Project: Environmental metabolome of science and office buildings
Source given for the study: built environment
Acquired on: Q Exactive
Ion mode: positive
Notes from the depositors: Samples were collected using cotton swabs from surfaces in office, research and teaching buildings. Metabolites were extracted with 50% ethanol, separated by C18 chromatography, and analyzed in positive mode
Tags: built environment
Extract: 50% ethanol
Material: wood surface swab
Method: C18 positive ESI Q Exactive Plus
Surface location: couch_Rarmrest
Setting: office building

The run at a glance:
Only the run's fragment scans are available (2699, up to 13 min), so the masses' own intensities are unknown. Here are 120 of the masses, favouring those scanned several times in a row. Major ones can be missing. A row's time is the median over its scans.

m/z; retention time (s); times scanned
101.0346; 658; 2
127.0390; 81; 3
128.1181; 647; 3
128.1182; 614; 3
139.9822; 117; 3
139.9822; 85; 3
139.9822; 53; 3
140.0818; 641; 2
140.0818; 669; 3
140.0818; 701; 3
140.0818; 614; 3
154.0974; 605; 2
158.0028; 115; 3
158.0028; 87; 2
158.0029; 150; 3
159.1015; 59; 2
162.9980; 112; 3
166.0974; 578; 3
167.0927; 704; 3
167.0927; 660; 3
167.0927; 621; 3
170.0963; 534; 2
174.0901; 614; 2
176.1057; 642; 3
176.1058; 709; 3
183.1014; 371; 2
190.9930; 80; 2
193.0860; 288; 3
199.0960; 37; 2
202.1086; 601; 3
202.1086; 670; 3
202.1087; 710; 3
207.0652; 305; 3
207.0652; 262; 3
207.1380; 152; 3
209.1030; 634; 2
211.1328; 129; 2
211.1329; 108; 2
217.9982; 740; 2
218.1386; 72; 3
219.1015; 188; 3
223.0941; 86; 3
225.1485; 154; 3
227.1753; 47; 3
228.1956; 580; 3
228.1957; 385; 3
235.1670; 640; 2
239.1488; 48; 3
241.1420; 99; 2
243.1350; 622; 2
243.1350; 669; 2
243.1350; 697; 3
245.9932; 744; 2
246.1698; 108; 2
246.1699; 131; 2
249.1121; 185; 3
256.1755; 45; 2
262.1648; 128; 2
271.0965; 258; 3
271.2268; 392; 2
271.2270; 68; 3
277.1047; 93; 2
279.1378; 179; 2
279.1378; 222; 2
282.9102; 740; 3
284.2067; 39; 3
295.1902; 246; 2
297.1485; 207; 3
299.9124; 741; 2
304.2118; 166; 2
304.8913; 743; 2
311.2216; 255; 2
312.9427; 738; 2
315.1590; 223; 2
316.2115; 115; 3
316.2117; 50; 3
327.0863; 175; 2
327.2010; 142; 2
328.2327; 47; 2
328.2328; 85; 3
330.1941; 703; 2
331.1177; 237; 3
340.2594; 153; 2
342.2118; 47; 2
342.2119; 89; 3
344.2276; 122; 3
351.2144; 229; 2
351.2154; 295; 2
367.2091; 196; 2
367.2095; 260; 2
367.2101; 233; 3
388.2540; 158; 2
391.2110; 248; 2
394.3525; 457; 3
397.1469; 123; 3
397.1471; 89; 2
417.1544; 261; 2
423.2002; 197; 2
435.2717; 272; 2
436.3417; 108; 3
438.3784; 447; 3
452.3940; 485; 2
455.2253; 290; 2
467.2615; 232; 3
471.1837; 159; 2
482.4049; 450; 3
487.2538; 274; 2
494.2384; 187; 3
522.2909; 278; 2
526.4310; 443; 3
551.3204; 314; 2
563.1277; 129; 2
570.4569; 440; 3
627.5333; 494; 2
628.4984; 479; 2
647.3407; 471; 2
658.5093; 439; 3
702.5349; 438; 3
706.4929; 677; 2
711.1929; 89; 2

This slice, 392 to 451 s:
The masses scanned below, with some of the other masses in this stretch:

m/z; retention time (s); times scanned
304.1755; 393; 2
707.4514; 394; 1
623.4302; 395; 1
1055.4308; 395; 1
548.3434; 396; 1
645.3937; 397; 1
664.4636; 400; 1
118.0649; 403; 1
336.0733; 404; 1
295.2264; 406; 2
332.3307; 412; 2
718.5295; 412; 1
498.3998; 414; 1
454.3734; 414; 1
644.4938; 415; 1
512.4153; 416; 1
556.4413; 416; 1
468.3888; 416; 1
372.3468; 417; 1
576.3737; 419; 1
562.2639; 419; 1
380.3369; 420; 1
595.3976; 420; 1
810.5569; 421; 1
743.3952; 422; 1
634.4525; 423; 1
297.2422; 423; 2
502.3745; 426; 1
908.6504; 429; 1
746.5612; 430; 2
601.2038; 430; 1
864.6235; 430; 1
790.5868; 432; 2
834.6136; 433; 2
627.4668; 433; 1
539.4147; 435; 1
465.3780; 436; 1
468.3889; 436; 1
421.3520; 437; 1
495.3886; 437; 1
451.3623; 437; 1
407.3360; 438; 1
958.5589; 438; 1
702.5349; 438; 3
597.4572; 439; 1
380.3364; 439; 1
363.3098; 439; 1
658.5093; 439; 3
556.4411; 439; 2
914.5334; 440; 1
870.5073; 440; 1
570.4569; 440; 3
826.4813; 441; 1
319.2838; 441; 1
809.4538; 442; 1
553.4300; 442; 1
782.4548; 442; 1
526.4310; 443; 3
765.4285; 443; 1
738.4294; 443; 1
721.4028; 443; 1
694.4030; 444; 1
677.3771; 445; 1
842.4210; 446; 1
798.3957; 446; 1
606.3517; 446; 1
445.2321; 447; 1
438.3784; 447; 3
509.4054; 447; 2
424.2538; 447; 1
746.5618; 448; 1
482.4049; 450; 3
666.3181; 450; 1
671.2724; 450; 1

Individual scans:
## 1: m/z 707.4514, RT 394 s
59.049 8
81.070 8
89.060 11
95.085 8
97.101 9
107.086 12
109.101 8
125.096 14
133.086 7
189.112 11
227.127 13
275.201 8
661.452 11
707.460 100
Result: Fragments with one fitting formula: 133.086 C6H13O3+, 125.096 C8H13O+, 109.101 C8H13+, 107.086 C8H11+, 97.101 C7H13+, 95.085 C7H11+, 89.060 C4H9O2+, 81.070 C6H9+, 59.049 C3H7O+.

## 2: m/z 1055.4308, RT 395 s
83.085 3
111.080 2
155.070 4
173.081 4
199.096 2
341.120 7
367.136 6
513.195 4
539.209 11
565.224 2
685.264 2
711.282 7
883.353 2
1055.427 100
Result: Fragments with one fitting formula: 155.070 C8H11O3+, 111.080 C7H11O+, 83.085 C6H11+.

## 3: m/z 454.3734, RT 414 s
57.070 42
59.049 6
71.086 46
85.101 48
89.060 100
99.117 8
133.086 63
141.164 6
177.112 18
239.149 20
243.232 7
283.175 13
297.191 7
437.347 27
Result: C23H52NO7+; most likely C23H48O7 as [M+NH4]+. No structure assigned. (p = 0.98).
Structure candidates for C23H48O7 [M+NH4]+, most likely first: CCCCCCCCCCOCC(C)OCCOCCOCCOCCOCCO (in silico) (0.17) | none of these (0.83)
Peak formulas, by exact mass: 437.347 C23H49O7+ (NH3 lost) | 297.191 C13H29O7+ | 283.175 C12H27O7+ | 243.232 C15H31O2+ | 239.149 C10H23O6+ | 177.112 C8H17O4+ | 141.164 C10H21+ | 133.086 C6H13O3+ | 99.117 C7H15+ | 89.060 C4H9O2+ | 85.101 C6H13+ | 71.086 C5H11+ | 59.049 C3H7O+ | 57.070 C4H9+

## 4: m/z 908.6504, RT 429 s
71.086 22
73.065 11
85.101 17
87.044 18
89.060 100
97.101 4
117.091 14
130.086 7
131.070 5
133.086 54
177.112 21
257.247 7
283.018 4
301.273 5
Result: C44H94NO17+; most likely C44H90O17 as [M+NH4]+. No structure assigned. (p = 0.93).
Peak formulas, by exact mass: 301.273 C18H37O3+ | 257.247 C16H33O2+ | 177.112 C8H17O4+ | 133.086 C6H13O3+ | 131.070 C6H11O3+ | 117.091 C6H13O2+ | 97.101 C7H13+ | 89.060 C4H9O2+ | 87.044 C4H7O2+ | 85.101 C6H13+ | 73.065 C4H9O+ | 71.086 C5H11+

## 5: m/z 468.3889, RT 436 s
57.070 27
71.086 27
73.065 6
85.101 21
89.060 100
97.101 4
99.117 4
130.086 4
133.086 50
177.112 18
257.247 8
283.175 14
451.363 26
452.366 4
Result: Tentatively Hexaethylene glycol monododecyl ether, CCCCCCCCCCCCOCCOCCOCCOCCOCCOCCO or a related isomer (C24H50O7, [M+NH4]+). (p = 0.57). Class: Organooxygen compounds.
Peak formulas, by exact mass: 451.363 C24H51O7+ (NH3 lost) | 283.175 C12H27O7+ | 257.247 C16H33O2+ | 85.101 C6H13+ | 73.065 C4H9O+ | 71.086 C5H11+ | 57.070 C4H9+

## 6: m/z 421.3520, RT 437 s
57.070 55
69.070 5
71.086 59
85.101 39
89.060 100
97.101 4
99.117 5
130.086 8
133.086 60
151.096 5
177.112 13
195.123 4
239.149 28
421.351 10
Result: C23H49O6+; most likely C23H48O6 as [M+H]+. No structure assigned. (p = 0.97). Class: Organooxygen compounds.
Structure candidates for C23H48O6 [M+H]+, most likely first: 2-[2-[2-[2-(2-tridecoxyethoxy)ethoxy]ethoxy]ethoxy]ethanol, CCCCCCCCCCCCCOCCOCCOCCOCCOCCO (0.48) | none of these (0.52)
Peak formulas, by exact mass: 421.351 C23H49O6+ precursor | 239.149 C10H23O6+ | 195.123 C8H19O5+ | 151.096 C6H15O4+ | 99.117 C7H15+ | 85.101 C6H13+ | 71.086 C5H11+ | 69.070 C5H9+ | 57.070 C4H9+

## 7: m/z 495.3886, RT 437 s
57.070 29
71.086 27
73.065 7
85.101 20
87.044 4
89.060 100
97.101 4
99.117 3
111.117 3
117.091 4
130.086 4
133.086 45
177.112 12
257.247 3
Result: Composition C26H55O8+; not identified further. (p = 0.99).
Peak formulas, by exact mass: 177.112 C8H17O4+ | 133.086 C6H13O3+ | 117.091 C6H13O2+ | 89.060 C4H9O2+ | 85.101 C6H13+ | 73.065 C4H9O+ | 71.086 C5H11+ | 57.070 C4H9+

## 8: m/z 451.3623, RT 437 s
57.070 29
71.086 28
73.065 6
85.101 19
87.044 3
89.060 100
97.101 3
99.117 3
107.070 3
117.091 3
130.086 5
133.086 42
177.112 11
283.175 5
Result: Elutes with scan 5, and the two masses fit one molecule, C24H50O7, as [M+NH4]+ there and [M+H]+ here. So this ion is probably C24H51O7+.
Peak formulas, by exact mass: 283.175 C12H27O7+ | 85.101 C6H13+ | 73.065 C4H9O+ | 71.086 C5H11+ | 57.070 C4H9+

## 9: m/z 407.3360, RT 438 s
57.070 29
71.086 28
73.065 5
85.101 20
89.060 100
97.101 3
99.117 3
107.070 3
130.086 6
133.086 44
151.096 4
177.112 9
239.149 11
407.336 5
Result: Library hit: Laureth-5; C22H46O6; [M+H]+; CCCCCCCCCCCCOCCOCCOCCOCCOCCO. Branching and double-bond position are not determined by this spectrum.
Peak formulas, by exact mass: 407.336 C22H47O6+ precursor | 239.149 C10H23O6+ | 151.096 C6H15O4+ | 99.117 C7H15+ | 97.101 C7H13+ | 85.101 C6H13+ | 73.065 C4H9O+ | 71.086 C5H11+ | 57.070 C4H9+

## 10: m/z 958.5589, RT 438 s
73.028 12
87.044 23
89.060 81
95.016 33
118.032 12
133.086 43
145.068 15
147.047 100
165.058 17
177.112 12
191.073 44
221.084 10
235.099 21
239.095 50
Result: Fragments with one fitting formula: 133.086 C6H13O3+, 89.060 C4H9O2+, 87.044 C4H7O2+, 73.028 C3H5O2+.

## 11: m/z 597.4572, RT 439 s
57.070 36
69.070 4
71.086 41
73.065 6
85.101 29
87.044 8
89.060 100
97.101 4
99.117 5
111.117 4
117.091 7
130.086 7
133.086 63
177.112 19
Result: Composition C31H65O10+; not identified further. (p = 0.99). Class: Organooxygen compounds.
Peak formulas, by exact mass: 177.112 C8H17O4+ | 133.086 C6H13O3+ | 117.091 C6H13O2+ | 99.117 C7H15+ | 89.060 C4H9O2+ | 87.044 C4H7O2+ | 85.101 C6H13+ | 73.065 C4H9O+ | 71.086 C5H11+ | 69.070 C5H9+ | 57.070 C4H9+

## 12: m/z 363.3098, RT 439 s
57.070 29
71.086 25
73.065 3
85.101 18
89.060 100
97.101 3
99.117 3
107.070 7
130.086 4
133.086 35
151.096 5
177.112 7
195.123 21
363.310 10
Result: Neutral formula C20H42O5 ([M+H]+); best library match 3,6,9,12-Tetraoxatetracosan-1-ol, SMILES CCCCCCCCCCCCOCCOCCOCCOCCO. The spectrum does not place double bonds or branches.
Peak formulas, by exact mass: 363.310 C20H43O5+ precursor | 195.123 C8H19O5+ | 151.096 C6H15O4+ | 107.070 C4H11O3+ | 99.117 C7H15+ | 97.101 C7H13+ | 85.101 C6H13+ | 73.065 C4H9O+ | 71.086 C5H11+ | 57.070 C4H9+

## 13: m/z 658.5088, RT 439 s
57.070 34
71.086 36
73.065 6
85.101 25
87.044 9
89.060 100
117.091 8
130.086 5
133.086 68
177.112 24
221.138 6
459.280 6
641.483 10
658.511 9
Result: Composition C33H72NO11+; not identified further. (p = 1.00). Class: Organooxygen compounds.
Peak formulas, by exact mass: 658.511 C33H72NO11+ precursor | 641.483 C33H69O11+ (NH3 lost) | 459.280 C20H43O11+ | 221.138 C10H21O5+ | 177.112 C8H17O4+ | 133.086 C6H13O3+ | 117.091 C6H13O2+ | 89.060 C4H9O2+ | 87.044 C4H7O2+ | 85.101 C6H13+ | 73.065 C4H9O+ | 71.086 C5H11+ | 57.070 C4H9+

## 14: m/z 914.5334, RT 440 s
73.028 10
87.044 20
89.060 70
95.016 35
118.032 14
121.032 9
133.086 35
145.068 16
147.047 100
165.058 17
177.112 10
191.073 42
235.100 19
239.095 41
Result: Fragments with one fitting formula: 133.086 C6H13O3+, 89.060 C4H9O2+, 87.044 C4H7O2+, 73.028 C3H5O2+.

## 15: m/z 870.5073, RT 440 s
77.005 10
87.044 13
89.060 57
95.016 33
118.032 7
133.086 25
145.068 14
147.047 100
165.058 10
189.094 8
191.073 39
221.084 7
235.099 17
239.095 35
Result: Fragments with one fitting formula: 133.086 C6H13O3+, 89.060 C4H9O2+, 87.044 C4H7O2+.

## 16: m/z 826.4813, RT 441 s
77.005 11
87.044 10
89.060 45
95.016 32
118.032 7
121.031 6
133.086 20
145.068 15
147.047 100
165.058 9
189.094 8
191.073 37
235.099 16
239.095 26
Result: Fragments with one fitting formula: 133.086 C6H13O3+, 89.060 C4H9O2+, 87.044 C4H7O2+.

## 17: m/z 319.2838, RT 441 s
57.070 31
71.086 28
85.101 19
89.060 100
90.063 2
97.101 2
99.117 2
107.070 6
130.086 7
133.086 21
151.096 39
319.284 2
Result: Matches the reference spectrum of Triethylene Glycol Monododecyl Ether. Formula C18H38O4, ion [M+H]+, structure CCCCCCCCCCCCOCCOCCOCCO. Branching and double-bond position are not determined by this spectrum.
Peak formulas, by exact mass: 319.284 C18H39O4+ precursor | 151.096 C6H15O4+ | 107.070 C4H11O3+ | 99.117 C7H15+ | 97.101 C7H13+ | 85.101 C6H13+ | 71.086 C5H11+ | 57.070 C4H9+

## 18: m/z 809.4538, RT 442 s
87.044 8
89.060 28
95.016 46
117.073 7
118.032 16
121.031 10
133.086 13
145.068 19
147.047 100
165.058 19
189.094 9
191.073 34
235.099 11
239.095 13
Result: Fragments with one fitting formula: 133.086 C6H13O3+, 89.060 C4H9O2+, 87.044 C4H7O2+.

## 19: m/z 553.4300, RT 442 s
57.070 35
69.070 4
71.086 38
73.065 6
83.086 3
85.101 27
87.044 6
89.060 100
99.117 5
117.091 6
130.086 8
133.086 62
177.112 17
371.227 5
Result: C29H61O9+; most likely C29H60O9 as [M+H]+. No structure assigned. (p = 0.99). Class: Organooxygen compounds.
Structure candidates for C29H60O9 [M+H]+, most likely first: CCCCCCCCCCCCCOCCOCCOCCOCCOCCOCCOCCOCCO (0.27) | CCCCCCC(C)CCCCCOCCOCCOCCOCCOCCOCCOCCOCCO (in silico) (0.03) | none of these (0.70)
Peak formulas, by exact mass: 371.227 C16H35O9+ | 177.112 C8H17O4+ | 133.086 C6H13O3+ | 117.091 C6H13O2+ | 99.117 C7H15+ | 89.060 C4H9O2+ | 87.044 C4H7O2+ | 85.101 C6H13+ | 73.065 C4H9O+ | 71.086 C5H11+ | 69.070 C5H9+ | 57.070 C4H9+

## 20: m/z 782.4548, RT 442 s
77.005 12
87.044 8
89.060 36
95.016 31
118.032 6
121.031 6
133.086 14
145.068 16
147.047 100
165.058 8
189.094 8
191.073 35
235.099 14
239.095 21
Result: Fragments with one fitting formula: 133.086 C6H13O3+, 89.060 C4H9O2+, 87.044 C4H7O2+.

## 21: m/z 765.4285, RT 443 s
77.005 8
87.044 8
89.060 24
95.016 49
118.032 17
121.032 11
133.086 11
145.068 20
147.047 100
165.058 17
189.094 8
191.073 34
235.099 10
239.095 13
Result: Fragments with one fitting formula: 133.086 C6H13O3+, 89.060 C4H9O2+, 87.044 C4H7O2+.

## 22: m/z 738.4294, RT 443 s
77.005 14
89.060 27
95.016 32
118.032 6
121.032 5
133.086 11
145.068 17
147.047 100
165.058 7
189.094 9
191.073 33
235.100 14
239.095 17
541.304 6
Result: Fragments with one fitting formula: 133.086 C6H13O3+, 89.060 C4H9O2+.

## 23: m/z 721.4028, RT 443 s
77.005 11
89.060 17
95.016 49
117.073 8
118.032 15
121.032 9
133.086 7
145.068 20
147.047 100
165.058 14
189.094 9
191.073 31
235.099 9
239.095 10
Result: Fragments with one fitting formula: 133.086 C6H13O3+, 89.060 C4H9O2+.

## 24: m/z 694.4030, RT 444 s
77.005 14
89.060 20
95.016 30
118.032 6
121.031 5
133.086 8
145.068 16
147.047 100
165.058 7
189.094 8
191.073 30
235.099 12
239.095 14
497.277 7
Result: Fragments with one fitting formula: 133.086 C6H13O3+, 89.060 C4H9O2+.

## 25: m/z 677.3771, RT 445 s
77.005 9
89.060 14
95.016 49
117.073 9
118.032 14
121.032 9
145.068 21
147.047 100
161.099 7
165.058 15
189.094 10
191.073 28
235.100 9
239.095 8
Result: Fragments with one fitting formula: 89.060 C4H9O2+.

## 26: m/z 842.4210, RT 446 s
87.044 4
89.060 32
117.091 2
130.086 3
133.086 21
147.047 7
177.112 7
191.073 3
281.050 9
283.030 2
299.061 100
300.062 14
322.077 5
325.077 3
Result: Likely siloxane background ion. (p = 0.95)

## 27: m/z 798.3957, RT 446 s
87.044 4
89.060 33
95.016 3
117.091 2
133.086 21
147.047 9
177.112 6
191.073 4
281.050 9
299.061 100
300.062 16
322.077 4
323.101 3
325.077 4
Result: Likely siloxane background ion. (p = 0.95)

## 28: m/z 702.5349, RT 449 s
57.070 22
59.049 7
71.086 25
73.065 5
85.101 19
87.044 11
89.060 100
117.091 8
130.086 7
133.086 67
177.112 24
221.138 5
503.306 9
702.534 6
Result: C35H76NO12+; most likely C35H72O12 as [M+NH4]+. No structure assigned. (p = 0.95). Class: Organooxygen compounds.
Peak formulas, by exact mass: 702.534 C35H76NO12+ precursor | 503.306 C22H47O12+ | 221.138 C10H21O5+ | 177.112 C8H17O4+ | 133.086 C6H13O3+ | 117.091 C6H13O2+ | 89.060 C4H9O2+ | 87.044 C4H7O2+ | 85.101 C6H13+ | 73.065 C4H9O+ | 71.086 C5H11+ | 59.049 C3H7O+ | 57.070 C4H9+

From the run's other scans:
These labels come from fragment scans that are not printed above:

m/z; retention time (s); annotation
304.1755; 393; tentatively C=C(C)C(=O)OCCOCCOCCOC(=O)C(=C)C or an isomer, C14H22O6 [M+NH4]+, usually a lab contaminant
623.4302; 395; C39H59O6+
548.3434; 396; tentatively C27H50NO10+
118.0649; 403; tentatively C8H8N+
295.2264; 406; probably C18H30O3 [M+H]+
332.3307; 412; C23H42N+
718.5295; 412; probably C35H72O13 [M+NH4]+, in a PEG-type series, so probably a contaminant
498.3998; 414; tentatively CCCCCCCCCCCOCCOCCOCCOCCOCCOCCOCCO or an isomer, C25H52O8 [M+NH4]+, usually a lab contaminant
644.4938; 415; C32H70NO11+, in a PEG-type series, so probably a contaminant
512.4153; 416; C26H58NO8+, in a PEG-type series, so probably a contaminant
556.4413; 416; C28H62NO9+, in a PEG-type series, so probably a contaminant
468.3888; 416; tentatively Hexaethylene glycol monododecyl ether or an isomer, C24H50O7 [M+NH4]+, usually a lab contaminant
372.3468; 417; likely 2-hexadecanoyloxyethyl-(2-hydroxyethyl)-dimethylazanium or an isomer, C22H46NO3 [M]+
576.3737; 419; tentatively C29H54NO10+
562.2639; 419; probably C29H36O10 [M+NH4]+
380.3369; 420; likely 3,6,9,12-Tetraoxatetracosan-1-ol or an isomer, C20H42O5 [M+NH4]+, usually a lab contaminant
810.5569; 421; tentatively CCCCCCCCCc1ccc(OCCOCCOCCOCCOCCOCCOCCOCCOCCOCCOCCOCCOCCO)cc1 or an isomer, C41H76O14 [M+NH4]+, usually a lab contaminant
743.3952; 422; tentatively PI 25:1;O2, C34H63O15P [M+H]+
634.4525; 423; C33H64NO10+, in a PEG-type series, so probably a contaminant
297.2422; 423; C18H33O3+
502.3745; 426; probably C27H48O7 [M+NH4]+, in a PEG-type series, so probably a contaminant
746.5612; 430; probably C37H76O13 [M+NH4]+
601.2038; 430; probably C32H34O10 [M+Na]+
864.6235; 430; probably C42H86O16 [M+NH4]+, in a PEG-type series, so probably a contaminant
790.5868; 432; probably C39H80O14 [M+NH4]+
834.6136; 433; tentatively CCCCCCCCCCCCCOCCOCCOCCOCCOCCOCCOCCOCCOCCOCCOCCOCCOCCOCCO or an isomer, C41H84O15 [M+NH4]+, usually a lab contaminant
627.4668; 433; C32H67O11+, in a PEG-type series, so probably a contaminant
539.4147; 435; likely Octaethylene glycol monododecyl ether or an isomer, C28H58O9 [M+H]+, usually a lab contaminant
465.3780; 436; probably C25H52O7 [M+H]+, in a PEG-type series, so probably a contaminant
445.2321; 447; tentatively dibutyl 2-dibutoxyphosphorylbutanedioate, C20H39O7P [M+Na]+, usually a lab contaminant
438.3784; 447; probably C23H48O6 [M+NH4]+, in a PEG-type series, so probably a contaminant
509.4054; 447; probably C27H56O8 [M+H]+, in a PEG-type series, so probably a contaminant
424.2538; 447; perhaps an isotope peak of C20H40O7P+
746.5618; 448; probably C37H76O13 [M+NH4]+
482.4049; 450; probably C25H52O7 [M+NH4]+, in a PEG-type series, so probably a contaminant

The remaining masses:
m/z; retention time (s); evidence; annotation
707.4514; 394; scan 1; not assigned
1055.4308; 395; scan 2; not assigned
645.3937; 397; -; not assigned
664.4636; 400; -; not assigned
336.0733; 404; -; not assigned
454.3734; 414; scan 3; probably C23H48O7 [M+NH4]+, in a PEG-type series, so probably a contaminant
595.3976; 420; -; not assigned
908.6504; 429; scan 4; probably C44H90O17 [M+NH4]+, in a PEG-type series, so probably a contaminant
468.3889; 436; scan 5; tentatively Hexaethylene glycol monododecyl ether or an isomer, C24H50O7 [M+NH4]+, usually a lab contaminant
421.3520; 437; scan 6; probably C23H48O6 [M+H]+, in a PEG-type series, so probably a contaminant
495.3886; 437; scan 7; C26H55O8+, in a PEG-type series, so probably a contaminant
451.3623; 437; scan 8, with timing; probably [M+H]+ of the molecule that gives 468.3889 (tentatively Hexaethylene glycol monododecyl ether or an isomer), usually a lab contaminant
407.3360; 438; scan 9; putatively Laureth-5 or an isomer, C22H46O6 [M+H]+, usually a lab contaminant
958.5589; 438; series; likely an ethoxylated polymer, one of a series with steps of C2H4O
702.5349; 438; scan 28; probably C35H72O12 [M+NH4]+
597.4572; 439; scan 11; C31H65O10+, in a PEG-type series, so probably a contaminant
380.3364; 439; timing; probably [M+NH4]+ of the molecule that gives 363.3098 (putatively 3,6,9,12-Tetraoxatetracosan-1-ol or an isomer), usually a lab contaminant
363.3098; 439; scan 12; putatively 3,6,9,12-Tetraoxatetracosan-1-ol or an isomer, C20H42O5 [M+H]+, usually a lab contaminant
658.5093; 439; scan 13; C33H72NO11+
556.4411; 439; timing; probably [M+NH4]+ of the molecule that gives 539.4147 (likely Octaethylene glycol monododecyl ether or an isomer), usually a lab contaminant
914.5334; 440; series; likely an ethoxylated polymer, one of a series with steps of C2H4O
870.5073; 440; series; likely an ethoxylated polymer, one of a series with steps of C2H4O
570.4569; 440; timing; probably [M+NH4]+ of the molecule that gives 553.4300 (C29H60O9), in a PEG-type series, so probably a contaminant
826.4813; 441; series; likely an ethoxylated polymer, one of a series with steps of C2H4O
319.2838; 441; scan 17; putatively Triethylene Glycol Monododecyl Ether or an isomer, C18H38O4 [M+H]+, usually a lab contaminant
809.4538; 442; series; likely an ethoxylated polymer, one of a series with steps of C2H4O
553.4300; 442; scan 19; probably C29H60O9 [M+H]+, in a PEG-type series, so probably a contaminant
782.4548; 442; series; likely an ethoxylated polymer, one of a series with steps of C2H4O
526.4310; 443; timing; probably [M+NH4]+ of the molecule that gives 509.4054 (C27H56O8), in a PEG-type series, so probably a contaminant
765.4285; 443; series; likely an ethoxylated polymer, one of a series with steps of C2H4O
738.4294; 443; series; likely an ethoxylated polymer, one of a series with steps of C2H4O
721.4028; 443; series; likely an ethoxylated polymer, one of a series with steps of C2H4O
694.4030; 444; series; likely an ethoxylated polymer, one of a series with steps of C2H4O
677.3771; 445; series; likely an ethoxylated polymer, one of a series with steps of C2H4O
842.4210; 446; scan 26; probably a siloxane background ion, in a PEG-type series, so probably a contaminant
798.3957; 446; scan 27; probably a siloxane background ion, in a PEG-type series, so probably a contaminant
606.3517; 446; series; likely an ethoxylated polymer, one of a series with steps of C2H4O
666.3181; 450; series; likely an ethoxylated polymer, one of a series with steps of C2H4O
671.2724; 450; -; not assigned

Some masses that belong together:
- At 435 s, 2 masses probably come from one molecule, likely Octaethylene glycol monododecyl ether or an isomer (C28H58O9), usually a lab contaminant: 539.4147 [M+H]+ and 556.4411 [M+NH4]+.
- At 436 s, 2 masses probably come from one molecule, tentatively Hexaethylene glycol monododecyl ether or an isomer (C24H50O7), usually a lab contaminant: 468.3889 [M+NH4]+ and 451.3623 [M+H]+.
- At 439 s, 2 masses probably come from one molecule, putatively 3,6,9,12-Tetraoxatetracosan-1-ol or an isomer (C20H42O5), usually a lab contaminant: 363.3098 [M+H]+ and 380.3364 [M+NH4]+.
- At 442 s, 2 masses probably come from one molecule, C29H60O9, in a PEG-type series, so probably a contaminant: 553.4300 [M+H]+ and 570.4569 [M+NH4]+.
- At 447 s, 2 masses probably come from one molecule, C27H56O8, in a PEG-type series, so probably a contaminant: 509.4054 [M+H]+ and 526.4310 [M+NH4]+.